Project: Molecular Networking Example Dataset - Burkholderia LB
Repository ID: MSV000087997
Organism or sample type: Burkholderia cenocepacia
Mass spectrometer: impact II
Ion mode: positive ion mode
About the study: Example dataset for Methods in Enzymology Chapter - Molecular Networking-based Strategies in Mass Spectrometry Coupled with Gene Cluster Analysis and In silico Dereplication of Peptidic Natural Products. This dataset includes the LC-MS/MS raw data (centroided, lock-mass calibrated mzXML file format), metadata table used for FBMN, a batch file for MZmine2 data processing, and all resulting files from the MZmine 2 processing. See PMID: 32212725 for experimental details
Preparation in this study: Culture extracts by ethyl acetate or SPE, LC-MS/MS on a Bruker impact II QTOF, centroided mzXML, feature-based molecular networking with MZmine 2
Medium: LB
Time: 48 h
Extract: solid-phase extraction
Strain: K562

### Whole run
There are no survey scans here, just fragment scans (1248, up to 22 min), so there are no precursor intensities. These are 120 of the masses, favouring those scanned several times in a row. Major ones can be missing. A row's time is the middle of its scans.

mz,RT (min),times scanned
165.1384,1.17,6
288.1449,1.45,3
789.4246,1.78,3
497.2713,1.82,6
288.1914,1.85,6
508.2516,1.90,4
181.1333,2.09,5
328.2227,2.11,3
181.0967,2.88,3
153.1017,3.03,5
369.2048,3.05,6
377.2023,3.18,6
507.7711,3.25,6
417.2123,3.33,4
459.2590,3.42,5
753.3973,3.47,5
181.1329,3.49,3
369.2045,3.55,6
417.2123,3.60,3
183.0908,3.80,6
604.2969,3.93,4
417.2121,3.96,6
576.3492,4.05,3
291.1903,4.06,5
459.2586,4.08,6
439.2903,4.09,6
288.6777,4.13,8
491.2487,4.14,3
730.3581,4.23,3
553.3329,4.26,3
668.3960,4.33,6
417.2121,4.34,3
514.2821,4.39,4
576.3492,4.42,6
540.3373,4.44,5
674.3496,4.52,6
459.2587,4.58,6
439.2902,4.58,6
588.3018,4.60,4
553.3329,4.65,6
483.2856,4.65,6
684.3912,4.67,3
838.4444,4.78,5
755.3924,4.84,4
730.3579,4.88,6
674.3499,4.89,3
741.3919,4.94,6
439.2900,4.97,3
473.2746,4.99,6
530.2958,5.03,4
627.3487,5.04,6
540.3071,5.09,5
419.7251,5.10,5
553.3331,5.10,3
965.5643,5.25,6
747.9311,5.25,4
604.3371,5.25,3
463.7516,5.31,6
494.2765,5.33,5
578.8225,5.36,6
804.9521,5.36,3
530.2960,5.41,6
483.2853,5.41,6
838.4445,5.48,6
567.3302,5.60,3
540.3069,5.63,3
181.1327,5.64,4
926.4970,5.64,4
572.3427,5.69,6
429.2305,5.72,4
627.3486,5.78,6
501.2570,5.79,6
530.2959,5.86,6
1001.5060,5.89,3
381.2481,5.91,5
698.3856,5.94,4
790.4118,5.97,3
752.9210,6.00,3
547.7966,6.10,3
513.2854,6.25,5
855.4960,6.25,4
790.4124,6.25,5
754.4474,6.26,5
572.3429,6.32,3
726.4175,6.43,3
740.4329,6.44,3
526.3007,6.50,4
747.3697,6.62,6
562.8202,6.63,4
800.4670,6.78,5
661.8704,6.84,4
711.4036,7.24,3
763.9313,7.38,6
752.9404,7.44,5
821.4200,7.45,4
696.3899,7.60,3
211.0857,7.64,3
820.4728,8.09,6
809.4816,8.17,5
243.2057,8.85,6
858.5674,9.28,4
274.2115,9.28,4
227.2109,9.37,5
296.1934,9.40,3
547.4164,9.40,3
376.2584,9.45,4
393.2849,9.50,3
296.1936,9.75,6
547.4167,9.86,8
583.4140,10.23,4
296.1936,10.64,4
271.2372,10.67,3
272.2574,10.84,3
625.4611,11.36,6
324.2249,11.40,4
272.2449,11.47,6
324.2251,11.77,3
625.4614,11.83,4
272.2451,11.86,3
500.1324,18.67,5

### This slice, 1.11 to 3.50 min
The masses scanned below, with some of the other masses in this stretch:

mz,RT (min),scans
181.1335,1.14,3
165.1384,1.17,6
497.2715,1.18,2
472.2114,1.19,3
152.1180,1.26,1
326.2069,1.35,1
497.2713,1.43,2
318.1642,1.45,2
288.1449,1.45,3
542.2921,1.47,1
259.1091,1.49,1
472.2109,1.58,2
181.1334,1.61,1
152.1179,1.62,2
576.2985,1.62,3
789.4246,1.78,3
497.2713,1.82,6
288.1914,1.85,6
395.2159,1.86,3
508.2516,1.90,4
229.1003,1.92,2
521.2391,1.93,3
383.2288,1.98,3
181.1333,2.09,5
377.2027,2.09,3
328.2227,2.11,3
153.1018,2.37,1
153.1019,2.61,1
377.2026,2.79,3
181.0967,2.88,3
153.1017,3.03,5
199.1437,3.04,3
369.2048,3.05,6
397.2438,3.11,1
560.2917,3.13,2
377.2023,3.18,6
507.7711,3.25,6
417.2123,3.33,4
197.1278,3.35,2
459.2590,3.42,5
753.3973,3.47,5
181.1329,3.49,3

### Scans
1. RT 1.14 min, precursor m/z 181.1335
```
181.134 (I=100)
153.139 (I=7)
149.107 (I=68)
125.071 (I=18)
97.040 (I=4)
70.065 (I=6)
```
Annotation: Likely formula C10H16N2O ([M+H]+, ion C10H17N2O+).
Structure candidates for C10H16N2O [M+H]+, most likely first: 1-oxido-2,5-di(propan-2-yl)pyrazin-1-ium, CC(C)c1c[n+]([O-])c(C(C)C)cn1 (0.24); other (0.76)
Peak formulas, by exact mass: 70.065 = C4H8N+; 97.040 = C4H5N2O+; 125.071 = C6H9N2O+; 149.107 = C9H13N2+; 153.139 = C9H17N2+; 181.134 = C10H17N2O+ (precursor)

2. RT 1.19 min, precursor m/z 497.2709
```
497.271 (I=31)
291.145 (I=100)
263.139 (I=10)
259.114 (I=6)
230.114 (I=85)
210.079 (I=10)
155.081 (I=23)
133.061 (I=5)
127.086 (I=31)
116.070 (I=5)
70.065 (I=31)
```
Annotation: Tentatively CCC(C)C(NC(=O)C1CCCN1C(=O)CN)C(=O)N1CCCC1C(=O)NC(CC(N)=O)C(=O)O or a related isomer (C22H36N6O7, [M+H]+). Likely class: Polypeptides.
Structure candidates for C22H36N6O7 [M+H]+, most likely first: CCC(C)C(NC(=O)C1CCCN1C(=O)CN)C(=O)N1CCCC1C(=O)NC(CC(N)=O)C(=O)O (0.28); CC(C)CC(NC(=O)C1CCCN1C(=O)CN)C(=O)N1CCCC1C(=O)NC(CC(N)=O)C(=O)O (in silico) (0.06); CCC(C)C(NC(=O)CNC(=O)C1CCCN1)C(=O)N1CCCC1C(=O)NC(CC(N)=O)C(=O)O (in silico) (0.04); other (0.62)
Peak formulas, by exact mass: 70.065 = C4H8N+; 116.070 = C5H10NO2+; 127.086 = C6H11N2O+; 133.061 = C4H9N2O3+; 155.081 = C7H11N2O2+; 230.114 = C9H16N3O4+; 497.271 = C22H37N6O7+ (precursor)

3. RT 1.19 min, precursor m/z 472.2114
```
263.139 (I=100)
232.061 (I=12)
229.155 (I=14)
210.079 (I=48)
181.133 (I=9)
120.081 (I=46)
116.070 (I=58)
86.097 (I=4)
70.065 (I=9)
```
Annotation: Small ions: 120.081 C8H10N+, 116.070 C5H10NO2+, 70.065 C4H8N+. Often a marker: 120.081 (phenylalanine immonium); isomers are possible. Formula: undetermined. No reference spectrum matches.

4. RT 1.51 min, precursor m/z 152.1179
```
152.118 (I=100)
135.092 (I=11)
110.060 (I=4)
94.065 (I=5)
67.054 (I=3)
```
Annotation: Likely formula C8H13N3 ([M+H]+, ion C8H14N3+).
Structure candidates for C8H13N3 [M+H]+, most likely first: (2,4,6-trimethylpyrimidin-5-yl)methanamine, Cc1nc(C)c(CN)c(C)n1 (0.05); (3,5,6-trimethylpyrazin-2-yl)methanamine, Cc1nc(C)c(CN)nc1C (0.04); (4-ethyl-2-methylpyrimidin-5-yl)methanamine, CCc1nc(C)ncc1CN (0.03); other (0.88)
Peak formulas, by exact mass: 67.054 = C5H7+; 94.065 = C6H8N+; 135.092 = C8H11N2+; 152.118 = C8H14N3+ (precursor)

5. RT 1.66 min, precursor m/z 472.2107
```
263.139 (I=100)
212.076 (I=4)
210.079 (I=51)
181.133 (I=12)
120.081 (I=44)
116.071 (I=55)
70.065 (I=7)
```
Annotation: Small ions: 120.081 C8H10N+, 116.071 C5H10NO2+, 70.065 C4H8N+. Often a marker: 120.081 (phenylalanine immonium); isomers are possible. Formula: undetermined. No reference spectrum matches.

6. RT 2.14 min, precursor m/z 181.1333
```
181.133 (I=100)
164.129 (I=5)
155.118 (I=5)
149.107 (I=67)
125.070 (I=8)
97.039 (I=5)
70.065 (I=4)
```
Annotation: Likely formula C10H16N2O ([M+H]+, ion C10H17N2O+).
Structure candidates for C10H16N2O [M+H]+, most likely first: 1-oxido-2,5-di(propan-2-yl)pyrazin-1-ium, CC(C)c1c[n+]([O-])c(C(C)C)cn1 (0.24); other (0.76)
Peak formulas, by exact mass: 70.065 = C4H8N+; 97.039 = C4H5N2O+; 125.070 = C6H9N2O+; 149.107 = C9H13N2+; 155.118 = C8H15N2O+; 181.133 = C10H17N2O+ (precursor)

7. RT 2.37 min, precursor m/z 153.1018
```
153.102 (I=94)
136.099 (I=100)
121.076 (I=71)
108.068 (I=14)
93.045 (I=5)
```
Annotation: Likely formula C8H12N2O ([M+H]+, ion C8H13N2O+).
Peak formulas, by exact mass: 93.045 = C5H5N2+; 121.076 = C7H9N2+; 153.102 = C8H13N2O+ (precursor)

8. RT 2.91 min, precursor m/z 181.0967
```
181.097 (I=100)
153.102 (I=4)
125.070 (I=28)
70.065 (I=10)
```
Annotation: Ion formula C9H13N2O2+; adduct and structure open.
Peak formulas, by exact mass: 70.065 = C4H8N+; 125.070 = C6H9N2O+; 153.102 = C8H13N2O+; 181.097 = C9H13N2O2+ (precursor)

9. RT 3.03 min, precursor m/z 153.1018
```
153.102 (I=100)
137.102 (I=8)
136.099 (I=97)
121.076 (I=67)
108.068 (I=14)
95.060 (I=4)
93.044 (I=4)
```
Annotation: Likely formula C8H12N2O ([M+H]+, ion C8H13N2O+). Likely class: Diazines.
Structure candidates for C8H12N2O [M+H]+, most likely first: 5-methyl-1-oxido-2-propan-2-ylpyrazin-1-ium, Cc1c[n+]([O-])c(C(C)C)cn1 (0.07); 2-methyl-1-oxido-5-propan-2-ylpyrazin-1-ium, Cc1cnc(C(C)C)c[n+]1[O-] (0.04); other (0.89)
Peak formulas, by exact mass: 95.060 = C5H7N2+; 121.076 = C7H9N2+; 153.102 = C8H13N2O+ (precursor)

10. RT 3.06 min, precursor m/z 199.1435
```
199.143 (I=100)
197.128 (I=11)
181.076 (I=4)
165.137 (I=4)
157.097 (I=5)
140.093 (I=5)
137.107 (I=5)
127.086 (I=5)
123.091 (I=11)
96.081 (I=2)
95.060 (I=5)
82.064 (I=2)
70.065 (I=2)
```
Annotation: Likely formula C10H18N2O2 ([M+H]+, ion C10H19N2O2+).
Structure candidates for C10H18N2O2 [M+H]+, most likely first: Cc1c(C(C)C)n(O)c(C(C)C)[n+]1[O-] (0.06); CC1CC(=NO)C(C(C)C)CC1=NO (0.04); other (0.90)
Peak formulas, by exact mass: 70.065 = C4H8N+; 82.064 = C5H8N+; 95.060 = C5H7N2+; 96.081 = C6H10N+; 123.091 = C7H11N2+; 127.086 = C6H11N2O+; 137.107 = C8H13N2+; 157.097 = C7H13N2O2+; 199.143 = C10H19N2O2+ (precursor)

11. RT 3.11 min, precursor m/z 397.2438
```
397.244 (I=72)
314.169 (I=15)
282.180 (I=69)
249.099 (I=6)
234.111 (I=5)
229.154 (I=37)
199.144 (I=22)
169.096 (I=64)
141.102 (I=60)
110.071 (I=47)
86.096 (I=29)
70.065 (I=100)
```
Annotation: Likely formula C19H32N4O5 ([M+H]+, ion C19H33N4O5+). Likely class: Polypeptides.
Structure candidates for C19H32N4O5 [M+H]+, most likely first: CC(C)CC(NC(=O)C1CCCN1C(=O)C(C)N)C(=O)N1CCCC1C(=O)O (in silico) (0.09); CCC(C)C(NC(=O)C1CCCN1C(=O)C(C)N)C(=O)N1CCCC1C(=O)O (in silico) (0.06); other (0.85)
Peak formulas, by exact mass: 70.065 = C4H8N+; 86.096 = C5H12N+; 110.071 = C5H8N3+; 141.102 = C7H13N2O+; 169.096 = C8H13N2O2+; 199.144 = C10H19N2O2+; 229.154 = C11H21N2O3+; 234.111 = C13H16NO3+; 282.180 = C14H24N3O3+; 314.169 = C14H24N3O5+; 397.244 = C19H33N4O5+ (precursor)

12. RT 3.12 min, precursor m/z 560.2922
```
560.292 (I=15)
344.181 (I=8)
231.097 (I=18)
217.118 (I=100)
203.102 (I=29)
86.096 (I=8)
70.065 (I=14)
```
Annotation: Likely formula C24H41N5O10 ([M+H]+, ion C24H42N5O10+). Likely class: Polypeptides.
Structure candidates for C24H41N5O10 [M+H]+, most likely first: CCC(C)C(NC(=O)C(CCC(=O)O)NC(=O)C(N)C(C)O)C(=O)N1CCCC1C(=O)NC(C(=O)O)C(C)O (in silico) (0.12); CC(C)CC(NC(=O)C(CCC(=O)O)NC(=O)C(N)C(C)O)C(=O)N1CCCC1C(=O)NC(C(=O)O)C(C)O (in silico) (0.07); other (0.81)
Peak formulas, by exact mass: 70.065 = C4H8N+; 86.096 = C5H12N+; 203.102 = C8H15N2O4+; 217.118 = C9H17N2O4+; 231.097 = C9H15N2O5+; 344.181 = C15H26N3O6+; 560.292 = C24H42N5O10+ (precursor)

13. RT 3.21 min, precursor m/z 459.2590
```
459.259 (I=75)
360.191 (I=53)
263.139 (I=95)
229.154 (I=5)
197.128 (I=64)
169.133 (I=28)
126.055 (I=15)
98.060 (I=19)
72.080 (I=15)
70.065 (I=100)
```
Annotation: Likely formula C24H34N4O5 ([M+H]+, ion C24H35N4O5+). Likely class: Polypeptides.
Structure candidates for C24H34N4O5 [M+H]+, most likely first: CC(C)C(N)C(=O)N1CCCC1C(=O)N1CCCC1C(=O)NC(Cc1ccccc1)C(=O)O (in silico) (0.22); other (0.78)
Peak formulas, by exact mass: 70.065 = C4H8N+; 72.080 = C4H10N+; 98.060 = C5H8NO+; 126.055 = C6H8NO2+; 169.133 = C9H17N2O+; 197.128 = C10H17N2O2+; 229.154 = C11H21N2O3+; 263.139 = C14H19N2O3+; 360.191 = C19H26N3O4+; 459.259 = C24H35N4O5+ (precursor)

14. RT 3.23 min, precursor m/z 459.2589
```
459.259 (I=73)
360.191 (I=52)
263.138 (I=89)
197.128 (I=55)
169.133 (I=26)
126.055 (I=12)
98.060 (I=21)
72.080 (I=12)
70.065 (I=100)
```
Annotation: Likely formula C24H34N4O5 ([M+H]+, ion C24H35N4O5+). Likely class: Polypeptides.
Structure candidates for C24H34N4O5 [M+H]+, most likely first: CC(C)C(N)C(=O)N1CCCC1C(=O)N1CCCC1C(=O)NC(Cc1ccccc1)C(=O)O (in silico) (0.22); other (0.78)
Peak formulas, by exact mass: 70.065 = C4H8N+; 72.080 = C4H10N+; 98.060 = C5H8NO+; 126.055 = C6H8NO2+; 169.133 = C9H17N2O+; 197.128 = C10H17N2O2+; 263.138 = C14H19N2O3+; 360.191 = C19H26N3O4+; 459.259 = C24H35N4O5+ (precursor)

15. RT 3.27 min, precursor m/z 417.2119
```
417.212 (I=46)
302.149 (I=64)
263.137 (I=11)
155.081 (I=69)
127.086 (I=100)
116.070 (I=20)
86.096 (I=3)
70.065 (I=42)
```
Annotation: Likely formula C21H28N4O5 ([M+H]+, ion C21H29N4O5+).
Structure candidates for C21H28N4O5 [M+H]+, most likely first: NCC(=O)N1CCCC1C(=O)NC(Cc1ccccc1)C(=O)N1CCCC1C(=O)O (in silico) (0.21); other (0.79)
Peak formulas, by exact mass: 70.065 = C4H8N+; 116.070 = C5H10NO2+; 127.086 = C6H11N2O+; 155.081 = C7H11N2O2+; 263.137 = C14H19N2O3+; 302.149 = C16H20N3O3+; 417.212 = C21H29N4O5+ (precursor)

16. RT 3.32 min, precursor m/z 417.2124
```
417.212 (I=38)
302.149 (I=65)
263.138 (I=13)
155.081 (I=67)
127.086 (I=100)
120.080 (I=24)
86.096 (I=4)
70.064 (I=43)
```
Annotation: Likely formula C21H28N4O5 ([M+H]+, ion C21H29N4O5+). Likely class: Polypeptides.
Structure candidates for C21H28N4O5 [M+H]+, most likely first: NCC(=O)N1CCCC1C(=O)NC(Cc1ccccc1)C(=O)N1CCCC1C(=O)O (in silico) (0.21); other (0.79)
Peak formulas, by exact mass: 70.064 = C4H8N+; 86.096 = C5H12N+; 120.080 = C8H10N+; 127.086 = C6H11N2O+; 155.081 = C7H11N2O2+; 263.138 = C14H19N2O3+; 302.149 = C16H20N3O3+; 417.212 = C21H29N4O5+ (precursor)

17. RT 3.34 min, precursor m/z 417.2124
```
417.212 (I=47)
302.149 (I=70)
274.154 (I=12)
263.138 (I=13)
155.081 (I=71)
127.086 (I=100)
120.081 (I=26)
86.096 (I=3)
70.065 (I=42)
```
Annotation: Likely formula C21H28N4O5 ([M+H]+, ion C21H29N4O5+). Likely class: Polypeptides.
Structure candidates for C21H28N4O5 [M+H]+, most likely first: NCC(=O)N1CCCC1C(=O)NC(Cc1ccccc1)C(=O)N1CCCC1C(=O)O (in silico) (0.21); other (0.79)
Peak formulas, by exact mass: 70.065 = C4H8N+; 120.081 = C8H10N+; 127.086 = C6H11N2O+; 155.081 = C7H11N2O2+; 263.138 = C14H19N2O3+; 274.154 = C15H20N3O2+; 302.149 = C16H20N3O3+; 417.212 = C21H29N4O5+ (precursor)

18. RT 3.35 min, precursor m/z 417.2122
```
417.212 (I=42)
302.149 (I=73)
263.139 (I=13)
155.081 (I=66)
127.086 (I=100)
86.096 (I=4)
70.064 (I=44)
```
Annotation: Likely formula C21H28N4O5 ([M+H]+, ion C21H29N4O5+). Likely class: Polypeptides.
Structure candidates for C21H28N4O5 [M+H]+, most likely first: NCC(=O)N1CCCC1C(=O)NC(Cc1ccccc1)C(=O)N1CCCC1C(=O)O (in silico) (0.21); other (0.79)
Peak formulas, by exact mass: 70.064 = C4H8N+; 127.086 = C6H11N2O+; 155.081 = C7H11N2O2+; 302.149 = C16H20N3O3+; 417.212 = C21H29N4O5+ (precursor)

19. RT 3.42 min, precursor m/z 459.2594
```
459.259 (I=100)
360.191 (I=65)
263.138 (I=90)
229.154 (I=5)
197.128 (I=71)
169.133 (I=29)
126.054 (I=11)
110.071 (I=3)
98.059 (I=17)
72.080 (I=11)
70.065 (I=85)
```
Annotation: Likely formula C24H34N4O5 ([M+H]+, ion C24H35N4O5+). Likely class: Polypeptides.
Structure candidates for C24H34N4O5 [M+H]+, most likely first: CC(C)C(N)C(=O)N1CCCC1C(=O)N1CCCC1C(=O)NC(Cc1ccccc1)C(=O)O (in silico) (0.22); other (0.78)
Peak formulas, by exact mass: 70.065 = C4H8N+; 72.080 = C4H10N+; 98.059 = C5H8NO+; 126.054 = C6H8NO2+; 169.133 = C9H17N2O+; 197.128 = C10H17N2O2+; 229.154 = C11H21N2O3+; 263.138 = C14H19N2O3+; 360.191 = C19H26N3O4+; 459.259 = C24H35N4O5+ (precursor)

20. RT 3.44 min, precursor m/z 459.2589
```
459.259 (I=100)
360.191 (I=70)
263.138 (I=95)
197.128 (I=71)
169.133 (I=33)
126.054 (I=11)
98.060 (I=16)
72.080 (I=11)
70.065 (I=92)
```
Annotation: Likely formula C24H34N4O5 ([M+H]+, ion C24H35N4O5+). Likely class: Polypeptides.
Structure candidates for C24H34N4O5 [M+H]+, most likely first: CC(C)C(N)C(=O)N1CCCC1C(=O)N1CCCC1C(=O)NC(Cc1ccccc1)C(=O)O (in silico) (0.22); other (0.78)
Peak formulas, by exact mass: 70.065 = C4H8N+; 72.080 = C4H10N+; 98.060 = C5H8NO+; 126.054 = C6H8NO2+; 169.133 = C9H17N2O+; 197.128 = C10H17N2O2+; 263.138 = C14H19N2O3+; 360.191 = C19H26N3O4+; 459.259 = C24H35N4O5+ (precursor)

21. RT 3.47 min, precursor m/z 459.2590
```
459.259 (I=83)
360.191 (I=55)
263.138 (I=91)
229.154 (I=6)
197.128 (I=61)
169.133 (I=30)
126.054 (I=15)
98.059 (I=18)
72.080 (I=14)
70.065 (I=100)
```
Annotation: Likely formula C24H34N4O5 ([M+H]+, ion C24H35N4O5+). Likely class: Polypeptides.
Structure candidates for C24H34N4O5 [M+H]+, most likely first: CC(C)C(N)C(=O)N1CCCC1C(=O)N1CCCC1C(=O)NC(Cc1ccccc1)C(=O)O (in silico) (0.22); other (0.78)
Peak formulas, by exact mass: 70.065 = C4H8N+; 72.080 = C4H10N+; 98.059 = C5H8NO+; 126.054 = C6H8NO2+; 169.133 = C9H17N2O+; 197.128 = C10H17N2O2+; 229.154 = C11H21N2O3+; 263.138 = C14H19N2O3+; 360.191 = C19H26N3O4+; 459.259 = C24H35N4O5+ (precursor)

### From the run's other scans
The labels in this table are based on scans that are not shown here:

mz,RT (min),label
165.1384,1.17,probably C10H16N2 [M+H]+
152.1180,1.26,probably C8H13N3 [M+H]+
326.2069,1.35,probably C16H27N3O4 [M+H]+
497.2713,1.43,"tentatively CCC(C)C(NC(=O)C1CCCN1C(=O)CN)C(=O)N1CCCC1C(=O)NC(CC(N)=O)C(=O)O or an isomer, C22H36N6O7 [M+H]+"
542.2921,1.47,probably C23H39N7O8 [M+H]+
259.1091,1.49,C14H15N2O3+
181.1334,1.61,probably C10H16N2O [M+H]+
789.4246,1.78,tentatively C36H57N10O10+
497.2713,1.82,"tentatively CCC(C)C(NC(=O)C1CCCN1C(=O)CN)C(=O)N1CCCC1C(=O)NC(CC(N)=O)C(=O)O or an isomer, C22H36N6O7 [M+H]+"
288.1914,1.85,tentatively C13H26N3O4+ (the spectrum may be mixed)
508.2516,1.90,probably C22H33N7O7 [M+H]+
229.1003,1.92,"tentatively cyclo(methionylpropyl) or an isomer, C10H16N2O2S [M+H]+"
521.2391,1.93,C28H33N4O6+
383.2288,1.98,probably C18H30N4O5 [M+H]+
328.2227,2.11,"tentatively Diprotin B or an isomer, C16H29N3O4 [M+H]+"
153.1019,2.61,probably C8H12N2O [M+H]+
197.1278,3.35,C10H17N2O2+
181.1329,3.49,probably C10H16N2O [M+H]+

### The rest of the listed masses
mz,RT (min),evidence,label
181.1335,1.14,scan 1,probably C10H16N2O [M+H]+
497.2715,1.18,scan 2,"tentatively CCC(C)C(NC(=O)C1CCCN1C(=O)CN)C(=O)N1CCCC1C(=O)NC(CC(N)=O)C(=O)O or an isomer, C22H36N6O7 [M+H]+"
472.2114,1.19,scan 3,not assigned
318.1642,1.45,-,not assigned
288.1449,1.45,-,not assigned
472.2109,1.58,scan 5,not assigned
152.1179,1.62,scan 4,probably C8H13N3 [M+H]+
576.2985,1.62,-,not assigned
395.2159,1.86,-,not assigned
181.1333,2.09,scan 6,probably C10H16N2O [M+H]+
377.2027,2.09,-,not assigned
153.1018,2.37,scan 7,probably C8H12N2O [M+H]+
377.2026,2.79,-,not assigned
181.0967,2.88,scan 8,C9H13N2O2+
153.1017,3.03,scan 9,probably C8H12N2O [M+H]+
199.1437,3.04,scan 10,probably C10H18N2O2 [M+H]+
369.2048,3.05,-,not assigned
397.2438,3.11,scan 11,probably C19H32N4O5 [M+H]+
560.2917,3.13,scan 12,probably C24H41N5O10 [M+H]+
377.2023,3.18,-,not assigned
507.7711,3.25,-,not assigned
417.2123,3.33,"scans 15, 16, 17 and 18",probably C21H28N4O5 [M+H]+
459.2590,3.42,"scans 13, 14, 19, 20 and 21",probably C24H34N4O5 [M+H]+
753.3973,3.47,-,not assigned